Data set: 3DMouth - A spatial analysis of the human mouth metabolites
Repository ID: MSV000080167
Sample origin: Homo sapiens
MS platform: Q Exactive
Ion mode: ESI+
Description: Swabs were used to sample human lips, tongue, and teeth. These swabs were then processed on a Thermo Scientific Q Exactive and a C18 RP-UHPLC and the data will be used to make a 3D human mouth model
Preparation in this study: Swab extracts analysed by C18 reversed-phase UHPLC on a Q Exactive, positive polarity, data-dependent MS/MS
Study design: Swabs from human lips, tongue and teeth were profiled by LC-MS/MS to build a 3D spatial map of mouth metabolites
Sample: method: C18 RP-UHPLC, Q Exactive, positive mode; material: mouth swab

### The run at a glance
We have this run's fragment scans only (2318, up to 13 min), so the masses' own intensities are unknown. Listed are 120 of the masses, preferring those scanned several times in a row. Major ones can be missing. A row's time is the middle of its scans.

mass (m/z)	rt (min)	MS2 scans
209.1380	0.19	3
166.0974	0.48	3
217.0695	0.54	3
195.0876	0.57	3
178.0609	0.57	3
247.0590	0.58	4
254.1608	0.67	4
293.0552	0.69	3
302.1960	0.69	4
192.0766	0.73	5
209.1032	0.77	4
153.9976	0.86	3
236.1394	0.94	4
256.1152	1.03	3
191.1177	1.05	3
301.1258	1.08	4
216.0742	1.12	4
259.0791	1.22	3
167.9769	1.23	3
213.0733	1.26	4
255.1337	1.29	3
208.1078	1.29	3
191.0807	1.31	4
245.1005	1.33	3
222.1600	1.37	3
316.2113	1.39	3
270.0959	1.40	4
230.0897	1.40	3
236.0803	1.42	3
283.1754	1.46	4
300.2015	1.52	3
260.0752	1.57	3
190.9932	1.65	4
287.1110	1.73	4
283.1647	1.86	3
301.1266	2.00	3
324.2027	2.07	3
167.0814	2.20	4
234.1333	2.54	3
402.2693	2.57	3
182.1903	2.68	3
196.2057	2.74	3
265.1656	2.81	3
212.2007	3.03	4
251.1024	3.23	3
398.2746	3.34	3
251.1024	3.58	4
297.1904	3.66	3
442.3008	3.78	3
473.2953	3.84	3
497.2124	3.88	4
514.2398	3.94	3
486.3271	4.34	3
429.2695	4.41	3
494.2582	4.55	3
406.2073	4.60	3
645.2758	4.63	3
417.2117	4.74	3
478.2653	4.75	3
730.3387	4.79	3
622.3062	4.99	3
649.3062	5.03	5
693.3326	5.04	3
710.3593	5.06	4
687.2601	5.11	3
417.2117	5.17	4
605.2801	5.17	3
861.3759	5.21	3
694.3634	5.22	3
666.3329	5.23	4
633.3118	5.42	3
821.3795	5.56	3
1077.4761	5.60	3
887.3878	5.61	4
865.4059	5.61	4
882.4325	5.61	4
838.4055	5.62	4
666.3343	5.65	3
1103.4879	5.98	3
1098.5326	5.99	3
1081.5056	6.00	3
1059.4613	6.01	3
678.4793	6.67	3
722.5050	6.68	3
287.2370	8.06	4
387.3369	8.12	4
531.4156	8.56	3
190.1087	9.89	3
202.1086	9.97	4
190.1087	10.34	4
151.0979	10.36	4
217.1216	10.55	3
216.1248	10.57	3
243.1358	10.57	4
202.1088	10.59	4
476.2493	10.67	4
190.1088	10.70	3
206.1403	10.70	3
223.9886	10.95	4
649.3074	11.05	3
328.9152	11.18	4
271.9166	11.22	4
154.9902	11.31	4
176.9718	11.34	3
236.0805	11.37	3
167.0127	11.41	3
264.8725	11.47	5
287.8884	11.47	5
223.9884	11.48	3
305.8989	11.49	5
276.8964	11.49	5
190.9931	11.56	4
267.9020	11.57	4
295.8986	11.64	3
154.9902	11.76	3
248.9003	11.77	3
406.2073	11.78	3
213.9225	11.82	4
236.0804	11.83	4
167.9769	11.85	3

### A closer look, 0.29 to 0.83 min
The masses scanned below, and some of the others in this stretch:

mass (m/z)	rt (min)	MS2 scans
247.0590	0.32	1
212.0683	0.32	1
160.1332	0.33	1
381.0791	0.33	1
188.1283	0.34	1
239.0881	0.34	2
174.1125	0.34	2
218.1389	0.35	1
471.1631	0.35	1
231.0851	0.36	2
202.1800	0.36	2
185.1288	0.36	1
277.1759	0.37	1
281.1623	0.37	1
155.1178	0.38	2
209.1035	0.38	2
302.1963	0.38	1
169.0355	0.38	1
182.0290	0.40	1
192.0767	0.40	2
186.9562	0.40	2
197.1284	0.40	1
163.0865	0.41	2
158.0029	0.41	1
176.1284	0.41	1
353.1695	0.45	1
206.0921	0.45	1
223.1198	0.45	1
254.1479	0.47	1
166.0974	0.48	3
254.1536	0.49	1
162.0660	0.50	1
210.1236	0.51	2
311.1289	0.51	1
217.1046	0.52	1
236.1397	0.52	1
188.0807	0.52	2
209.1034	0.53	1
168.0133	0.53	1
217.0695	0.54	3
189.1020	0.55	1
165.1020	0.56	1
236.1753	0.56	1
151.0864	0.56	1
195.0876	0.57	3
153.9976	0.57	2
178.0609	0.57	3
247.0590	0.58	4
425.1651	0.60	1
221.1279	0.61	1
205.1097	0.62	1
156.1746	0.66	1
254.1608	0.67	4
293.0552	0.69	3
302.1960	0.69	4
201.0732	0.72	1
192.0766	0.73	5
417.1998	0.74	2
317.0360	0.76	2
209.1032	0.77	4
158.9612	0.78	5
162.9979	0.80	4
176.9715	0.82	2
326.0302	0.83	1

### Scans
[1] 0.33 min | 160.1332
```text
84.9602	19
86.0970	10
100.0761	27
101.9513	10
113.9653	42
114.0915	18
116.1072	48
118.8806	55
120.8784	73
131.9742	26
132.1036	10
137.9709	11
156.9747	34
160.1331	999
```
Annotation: Composition C8H18NO2+; not identified further.

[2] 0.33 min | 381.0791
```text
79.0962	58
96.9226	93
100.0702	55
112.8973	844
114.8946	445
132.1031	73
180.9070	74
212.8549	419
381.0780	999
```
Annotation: Reads as inorganic or metal-containing ion.

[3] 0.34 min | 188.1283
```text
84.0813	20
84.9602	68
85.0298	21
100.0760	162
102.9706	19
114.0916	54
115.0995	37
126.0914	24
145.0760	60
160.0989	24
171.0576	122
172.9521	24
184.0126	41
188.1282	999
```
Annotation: Best ion formula, uncertain: C9H18NO3+.

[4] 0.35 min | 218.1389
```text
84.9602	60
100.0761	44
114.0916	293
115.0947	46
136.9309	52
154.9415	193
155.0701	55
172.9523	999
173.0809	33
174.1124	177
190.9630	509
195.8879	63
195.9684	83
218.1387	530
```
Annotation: Best ion formula, uncertain: C10H20NO4+. Much of the strong signal is not assigned to this ion.

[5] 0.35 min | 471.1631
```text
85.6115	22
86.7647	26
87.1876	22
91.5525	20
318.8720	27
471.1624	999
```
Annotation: Composition C20H32KO10+; not identified further. This ion alone may not settle the call.

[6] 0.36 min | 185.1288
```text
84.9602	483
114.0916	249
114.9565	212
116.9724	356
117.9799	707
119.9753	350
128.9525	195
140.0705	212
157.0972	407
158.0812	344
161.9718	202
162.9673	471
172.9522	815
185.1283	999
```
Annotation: Best ion formula, uncertain: C9H17N2O2+. This scan alone may not settle the call. Much of the strong signal is not assigned to this ion.

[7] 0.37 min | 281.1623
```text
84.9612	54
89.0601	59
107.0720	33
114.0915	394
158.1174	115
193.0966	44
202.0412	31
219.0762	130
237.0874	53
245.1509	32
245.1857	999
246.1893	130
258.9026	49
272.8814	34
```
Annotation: Mass differences fit HCl to 245.1857. Low-mass fragments fit 89.0601 C4H9O2+. No confident formula. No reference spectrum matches.

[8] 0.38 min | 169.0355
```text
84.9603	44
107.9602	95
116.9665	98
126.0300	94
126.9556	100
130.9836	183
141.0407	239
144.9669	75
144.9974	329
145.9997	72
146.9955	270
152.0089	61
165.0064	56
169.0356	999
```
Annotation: Composition C5H5N4O3+; not identified further.

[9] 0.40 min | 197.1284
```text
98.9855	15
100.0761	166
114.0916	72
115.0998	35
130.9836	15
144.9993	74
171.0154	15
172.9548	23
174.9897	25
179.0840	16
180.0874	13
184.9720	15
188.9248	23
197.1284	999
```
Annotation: Composition C10H17N2O2+; not identified further. This scan alone may not settle the call.
Peak formulas, by exact mass: m/z 100.0761 C5H10NO+; m/z 114.0916 C6H12NO+; m/z 197.1284 C10H17N2O2+ (precursor)

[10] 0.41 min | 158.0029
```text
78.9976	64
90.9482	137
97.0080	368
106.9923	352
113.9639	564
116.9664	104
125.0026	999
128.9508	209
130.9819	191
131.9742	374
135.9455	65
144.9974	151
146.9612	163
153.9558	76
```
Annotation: Reads as inorganic or metal-containing ion.

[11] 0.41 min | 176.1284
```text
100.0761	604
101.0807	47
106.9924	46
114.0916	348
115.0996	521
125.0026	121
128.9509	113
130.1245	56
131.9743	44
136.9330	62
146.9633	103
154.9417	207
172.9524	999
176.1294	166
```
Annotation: Likely formula C8H17NO3 ([M+H]+, ion C8H18NO3+).

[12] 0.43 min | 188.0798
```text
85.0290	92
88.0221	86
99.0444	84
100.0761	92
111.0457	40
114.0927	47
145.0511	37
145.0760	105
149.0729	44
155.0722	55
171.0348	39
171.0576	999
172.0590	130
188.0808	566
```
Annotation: Best ion formula, uncertain: C8H11N3NaO+. This ion alone may not settle the call. Much of the strong signal is not assigned to this ion.

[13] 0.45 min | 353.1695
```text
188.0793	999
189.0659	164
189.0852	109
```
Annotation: Likely formula C8H11N3O ([2M+Na]+, ion C16H22N6NaO2+). This ion alone may not settle the call.
Peak formulas, by exact mass: m/z 188.0793 C8H11N3NaO+

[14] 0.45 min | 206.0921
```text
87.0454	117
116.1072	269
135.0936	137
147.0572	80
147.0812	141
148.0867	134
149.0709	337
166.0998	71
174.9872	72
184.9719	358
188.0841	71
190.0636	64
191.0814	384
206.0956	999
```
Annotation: Likely formula C10H11N3O2 ([M+H]+, ion C10H12N3O2+).

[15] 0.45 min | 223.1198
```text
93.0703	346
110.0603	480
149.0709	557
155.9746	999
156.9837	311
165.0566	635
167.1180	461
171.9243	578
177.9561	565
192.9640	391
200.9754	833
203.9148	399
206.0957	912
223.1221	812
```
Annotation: Appears at about the same time as scan 14, and the two masses fit one molecule, C10H11N3O2, as [M+H]+ there and [M+NH4]+ here. The ion is then C10H15N4O2+.

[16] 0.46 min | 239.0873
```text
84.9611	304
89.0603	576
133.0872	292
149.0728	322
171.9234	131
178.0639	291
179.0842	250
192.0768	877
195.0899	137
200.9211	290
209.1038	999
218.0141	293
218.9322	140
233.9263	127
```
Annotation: Best ion formula, uncertain: C10H16NaO5+. This ion alone may not settle the call.

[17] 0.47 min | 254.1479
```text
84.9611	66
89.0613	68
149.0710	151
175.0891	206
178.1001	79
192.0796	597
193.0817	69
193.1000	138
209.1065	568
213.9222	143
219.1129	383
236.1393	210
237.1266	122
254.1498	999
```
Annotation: Mass differences fit H2O to 236.1393, H2O + NH3 to 219.1129. Ranked ion formulas (unconfirmed): C12H20N3O3+ 0.61. Top candidate: [M+H]+ of C12H19N3O3. Under C12H20N3O3+: peaks explained: 237.1266 C12H17N2O3+, 236.1393 C12H18N3O2+, 219.1129 C12H15N2O2+, 193.1000 C10H13N2O2+, 175.0891 C10H11N2O+, 149.0710 C8H9N2O+. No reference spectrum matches.

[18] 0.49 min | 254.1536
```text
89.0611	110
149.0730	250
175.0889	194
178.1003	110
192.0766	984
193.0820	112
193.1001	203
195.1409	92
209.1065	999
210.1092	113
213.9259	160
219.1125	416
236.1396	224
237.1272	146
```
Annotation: Mass differences fit NH3 to 237.1272. Low-mass fragments fit 89.0611 C4H9O2+. No confident formula. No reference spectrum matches.

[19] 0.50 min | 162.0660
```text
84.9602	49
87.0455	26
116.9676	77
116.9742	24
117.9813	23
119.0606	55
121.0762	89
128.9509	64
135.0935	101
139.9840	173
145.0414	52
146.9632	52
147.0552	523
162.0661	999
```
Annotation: Composition C8H8N3O+; not identified further. This scan alone may not settle the call.

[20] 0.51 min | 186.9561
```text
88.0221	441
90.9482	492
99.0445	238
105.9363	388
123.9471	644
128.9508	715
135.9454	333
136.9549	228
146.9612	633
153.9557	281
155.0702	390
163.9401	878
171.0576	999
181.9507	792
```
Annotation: Reads as inorganic or metal-containing ion.

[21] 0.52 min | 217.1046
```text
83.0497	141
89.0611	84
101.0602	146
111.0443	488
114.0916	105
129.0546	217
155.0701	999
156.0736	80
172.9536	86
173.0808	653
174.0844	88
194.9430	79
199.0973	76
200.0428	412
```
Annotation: Best ion formula, uncertain: C10H17O5+. This scan alone may not settle the call.
Peak formulas, by exact mass: m/z 83.0497 C5H7O+; m/z 89.0611 C4H9O2+; m/z 101.0602 C5H9O2+; m/z 111.0443 C6H7O2+; m/z 129.0546 C6H9O3+; m/z 173.0808 C8H13O4+; m/z 199.0973 C10H15O4+

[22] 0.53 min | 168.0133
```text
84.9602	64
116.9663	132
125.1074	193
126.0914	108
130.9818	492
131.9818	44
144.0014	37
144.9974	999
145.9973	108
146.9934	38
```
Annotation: Reads as inorganic or metal-containing ion. This scan alone may not settle the call.

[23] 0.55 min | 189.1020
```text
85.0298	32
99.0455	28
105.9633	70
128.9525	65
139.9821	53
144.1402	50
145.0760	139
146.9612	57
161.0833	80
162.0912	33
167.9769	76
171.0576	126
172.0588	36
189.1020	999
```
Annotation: Likely formula C11H12N2O ([M+H]+, ion C11H13N2O+).

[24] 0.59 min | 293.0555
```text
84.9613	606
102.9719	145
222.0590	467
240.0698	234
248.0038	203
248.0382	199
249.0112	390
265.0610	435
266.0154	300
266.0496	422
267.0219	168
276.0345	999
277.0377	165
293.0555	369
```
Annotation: Likely iron adduct ion: FeC10H18N2O3Na+.

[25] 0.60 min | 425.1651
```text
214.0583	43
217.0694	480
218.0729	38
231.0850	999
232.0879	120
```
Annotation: Ranked ion formulas (unconfirmed): C22H25N4O3S+ 0.20. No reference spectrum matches.

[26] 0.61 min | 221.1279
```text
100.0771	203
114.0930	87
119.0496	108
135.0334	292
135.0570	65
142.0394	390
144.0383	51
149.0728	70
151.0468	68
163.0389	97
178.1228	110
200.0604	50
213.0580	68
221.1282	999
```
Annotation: Best ion formula, uncertain: C12H17N2O2+.
Peak formulas, by exact mass: m/z 100.0771 C5H10NO+; m/z 114.0930 C6H12NO+; m/z 119.0496 C8H7O+; m/z 135.0570 C7H7N2O+; m/z 149.0728 C8H9N2O+; m/z 178.1228 C11H16NO+; m/z 221.1282 C12H17N2O2+ (precursor)

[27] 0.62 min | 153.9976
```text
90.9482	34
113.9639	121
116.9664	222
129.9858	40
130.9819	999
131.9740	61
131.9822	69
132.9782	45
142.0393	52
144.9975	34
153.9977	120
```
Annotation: Reads as inorganic or metal-containing ion.

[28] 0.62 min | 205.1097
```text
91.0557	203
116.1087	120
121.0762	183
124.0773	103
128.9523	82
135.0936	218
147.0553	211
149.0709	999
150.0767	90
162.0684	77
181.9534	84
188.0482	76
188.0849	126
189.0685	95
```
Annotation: Mass differences fit NH3 to 188.0849. Ranked ion formulas (unconfirmed): C10H13N4O+ 0.56. Under C10H13N4O+: peaks explained: 162.0684 C8H8N3O+, 149.0709 C8H9N2O+, 147.0553 C8H7N2O+, 135.0936 C8H11N2+, 124.0773 C7H10NO+, 121.0762 C7H9N2+, 91.0557 C7H7+. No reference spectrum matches.

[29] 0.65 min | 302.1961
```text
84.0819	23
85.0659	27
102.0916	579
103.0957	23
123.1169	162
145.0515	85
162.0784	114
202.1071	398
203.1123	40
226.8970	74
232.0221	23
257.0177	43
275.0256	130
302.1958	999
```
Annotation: [M+H]+ of C15H27NO5; best candidate, uncertain: CC1(C)CC(O)CC(C)(C)N1CCOC(=O)CCC(=O)O.
Ranked candidates for C15H27NO5 [M+H]+: 0.52 CC1(C)CC(O)CC(C)(C)N1CCOC(=O)CCC(=O)O; 0.48 something else
Peak formulas, by exact mass: m/z 85.0659 C5H9O+; m/z 102.0916 C5H12NO+; m/z 123.1169 C9H15+; m/z 145.0515 C6H9O4+; m/z 162.0784 C6H12NO4+; m/z 202.1071 C9H16NO4+; m/z 302.1958 C15H28NO5+ (precursor)

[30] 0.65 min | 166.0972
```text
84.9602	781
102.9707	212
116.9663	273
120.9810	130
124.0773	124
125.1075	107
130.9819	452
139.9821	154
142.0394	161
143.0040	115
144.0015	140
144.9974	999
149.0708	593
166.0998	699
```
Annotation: This mass peaks at the same time as that of scan 13, and the two masses fit one molecule, C8H11N3O, as [2M+Na]+ there and [M+H]+ here. That would make the ion C8H12N3O+.

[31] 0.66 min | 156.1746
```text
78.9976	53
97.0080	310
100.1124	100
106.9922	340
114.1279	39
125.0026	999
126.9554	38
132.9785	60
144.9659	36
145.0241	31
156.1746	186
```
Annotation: Composition C10H22N+; not identified further. Much of the strong signal is not assigned to this ion.

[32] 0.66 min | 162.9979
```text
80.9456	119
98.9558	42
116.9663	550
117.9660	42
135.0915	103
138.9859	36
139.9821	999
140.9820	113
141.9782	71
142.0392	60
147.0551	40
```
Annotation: Reads as inorganic or metal-containing ion.

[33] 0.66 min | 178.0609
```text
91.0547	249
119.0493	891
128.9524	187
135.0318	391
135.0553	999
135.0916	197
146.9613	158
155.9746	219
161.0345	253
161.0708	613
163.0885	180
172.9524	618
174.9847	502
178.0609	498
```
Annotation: Composition C8H8N3O2+; not identified further.

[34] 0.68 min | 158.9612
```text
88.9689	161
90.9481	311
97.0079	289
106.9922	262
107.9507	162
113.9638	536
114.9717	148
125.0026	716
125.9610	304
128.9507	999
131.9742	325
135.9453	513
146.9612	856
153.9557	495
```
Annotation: Reads as inorganic or metal-containing ion.

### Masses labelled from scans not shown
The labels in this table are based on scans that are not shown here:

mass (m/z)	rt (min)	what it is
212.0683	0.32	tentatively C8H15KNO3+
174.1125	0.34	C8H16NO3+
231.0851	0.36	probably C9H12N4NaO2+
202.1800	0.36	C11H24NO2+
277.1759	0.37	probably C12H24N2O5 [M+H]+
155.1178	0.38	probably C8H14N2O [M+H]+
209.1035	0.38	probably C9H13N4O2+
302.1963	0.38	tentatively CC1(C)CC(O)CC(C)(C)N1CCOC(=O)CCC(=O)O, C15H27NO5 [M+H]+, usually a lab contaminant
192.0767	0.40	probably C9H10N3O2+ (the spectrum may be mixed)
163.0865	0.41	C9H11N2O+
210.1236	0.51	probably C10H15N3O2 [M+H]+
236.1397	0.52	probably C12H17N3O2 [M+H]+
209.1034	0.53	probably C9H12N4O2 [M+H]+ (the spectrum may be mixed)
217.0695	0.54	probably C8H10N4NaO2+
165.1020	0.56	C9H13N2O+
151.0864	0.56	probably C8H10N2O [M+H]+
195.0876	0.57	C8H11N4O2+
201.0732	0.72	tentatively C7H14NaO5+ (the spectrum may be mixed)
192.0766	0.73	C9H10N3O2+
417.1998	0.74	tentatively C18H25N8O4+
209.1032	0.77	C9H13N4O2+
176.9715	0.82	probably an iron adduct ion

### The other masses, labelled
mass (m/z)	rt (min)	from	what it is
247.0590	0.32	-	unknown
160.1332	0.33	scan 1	probably C8H18NO2+
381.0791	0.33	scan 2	probably an inorganic or metal-containing ion
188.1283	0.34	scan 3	tentatively C9H18NO3+
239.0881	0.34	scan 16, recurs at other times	tentatively C10H16NaO5+ (perhaps background, or a peak's tail)
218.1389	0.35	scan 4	tentatively C10H20NO4+ (the spectrum may be mixed)
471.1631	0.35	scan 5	probably C20H32KO10+
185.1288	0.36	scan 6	tentatively C9H17N2O2+ (the spectrum may be mixed)
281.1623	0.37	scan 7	unknown
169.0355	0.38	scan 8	probably C5H5N4O3+
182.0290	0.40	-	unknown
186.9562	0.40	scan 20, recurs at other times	probably an inorganic or metal-containing ion (perhaps background, or a peak's tail)
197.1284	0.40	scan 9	probably C10H17N2O2+
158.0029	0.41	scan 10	probably an inorganic or metal-containing ion
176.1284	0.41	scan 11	probably C8H17NO3 [M+H]+
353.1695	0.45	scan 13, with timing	probably [2M+Na]+ of the molecule that gives 166.0974 (C8H11N3O)
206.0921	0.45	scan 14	probably C10H11N3O2 [M+H]+
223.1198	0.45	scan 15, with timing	probably [M+NH4]+ of the molecule that gives 206.0921 (C10H11N3O2)
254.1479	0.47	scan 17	unknown
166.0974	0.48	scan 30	probably C8H11N3O [M+H]+ (the spectrum may be mixed)
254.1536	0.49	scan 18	unknown
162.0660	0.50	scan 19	probably C8H8N3O+
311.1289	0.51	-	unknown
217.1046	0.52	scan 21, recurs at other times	tentatively C10H17O5+ (perhaps background, or a peak's tail)
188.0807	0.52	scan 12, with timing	probably [M+Na]+ of the molecule that gives 166.0974 (C8H11N3O)
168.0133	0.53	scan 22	probably an inorganic or metal-containing ion
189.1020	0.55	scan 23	probably C11H12N2O [M+H]+
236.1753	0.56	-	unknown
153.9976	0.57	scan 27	probably an inorganic or metal-containing ion
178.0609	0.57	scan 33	probably C8H8N3O2+
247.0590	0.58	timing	probably [M+K]+ of the molecule that gives 209.1034 (C9H12N4O2)
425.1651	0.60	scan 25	unknown
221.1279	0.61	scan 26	tentatively C12H17N2O2+
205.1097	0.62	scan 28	unknown
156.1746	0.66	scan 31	probably C10H22N+ (the spectrum may be mixed)
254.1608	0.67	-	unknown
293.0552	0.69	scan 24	probably an iron adduct ion
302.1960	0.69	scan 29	tentatively CC1(C)CC(O)CC(C)(C)N1CCOC(=O)CCC(=O)O, C15H27NO5 [M+H]+, usually a lab contaminant
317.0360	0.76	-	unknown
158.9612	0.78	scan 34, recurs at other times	probably an inorganic or metal-containing ion (perhaps background, or a peak's tail)
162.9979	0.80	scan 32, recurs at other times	probably an inorganic or metal-containing ion (perhaps background, or a peak's tail)
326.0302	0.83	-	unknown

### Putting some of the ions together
- At 0.45 min, 2 masses probably come from one molecule, C10H11N3O2: 206.0921 [M+H]+ and 223.1198 [M+NH4]+.
- At 0.48 min, 3 masses probably come from one molecule, C8H11N3O: 166.0974 [M+H]+, 188.0807 [M+Na]+ and 353.1695 [2M+Na]+.
- At 0.53 min, 2 masses probably come from one molecule, C9H12N4O2: 209.1034 [M+H]+ and 247.0590 [M+K]+.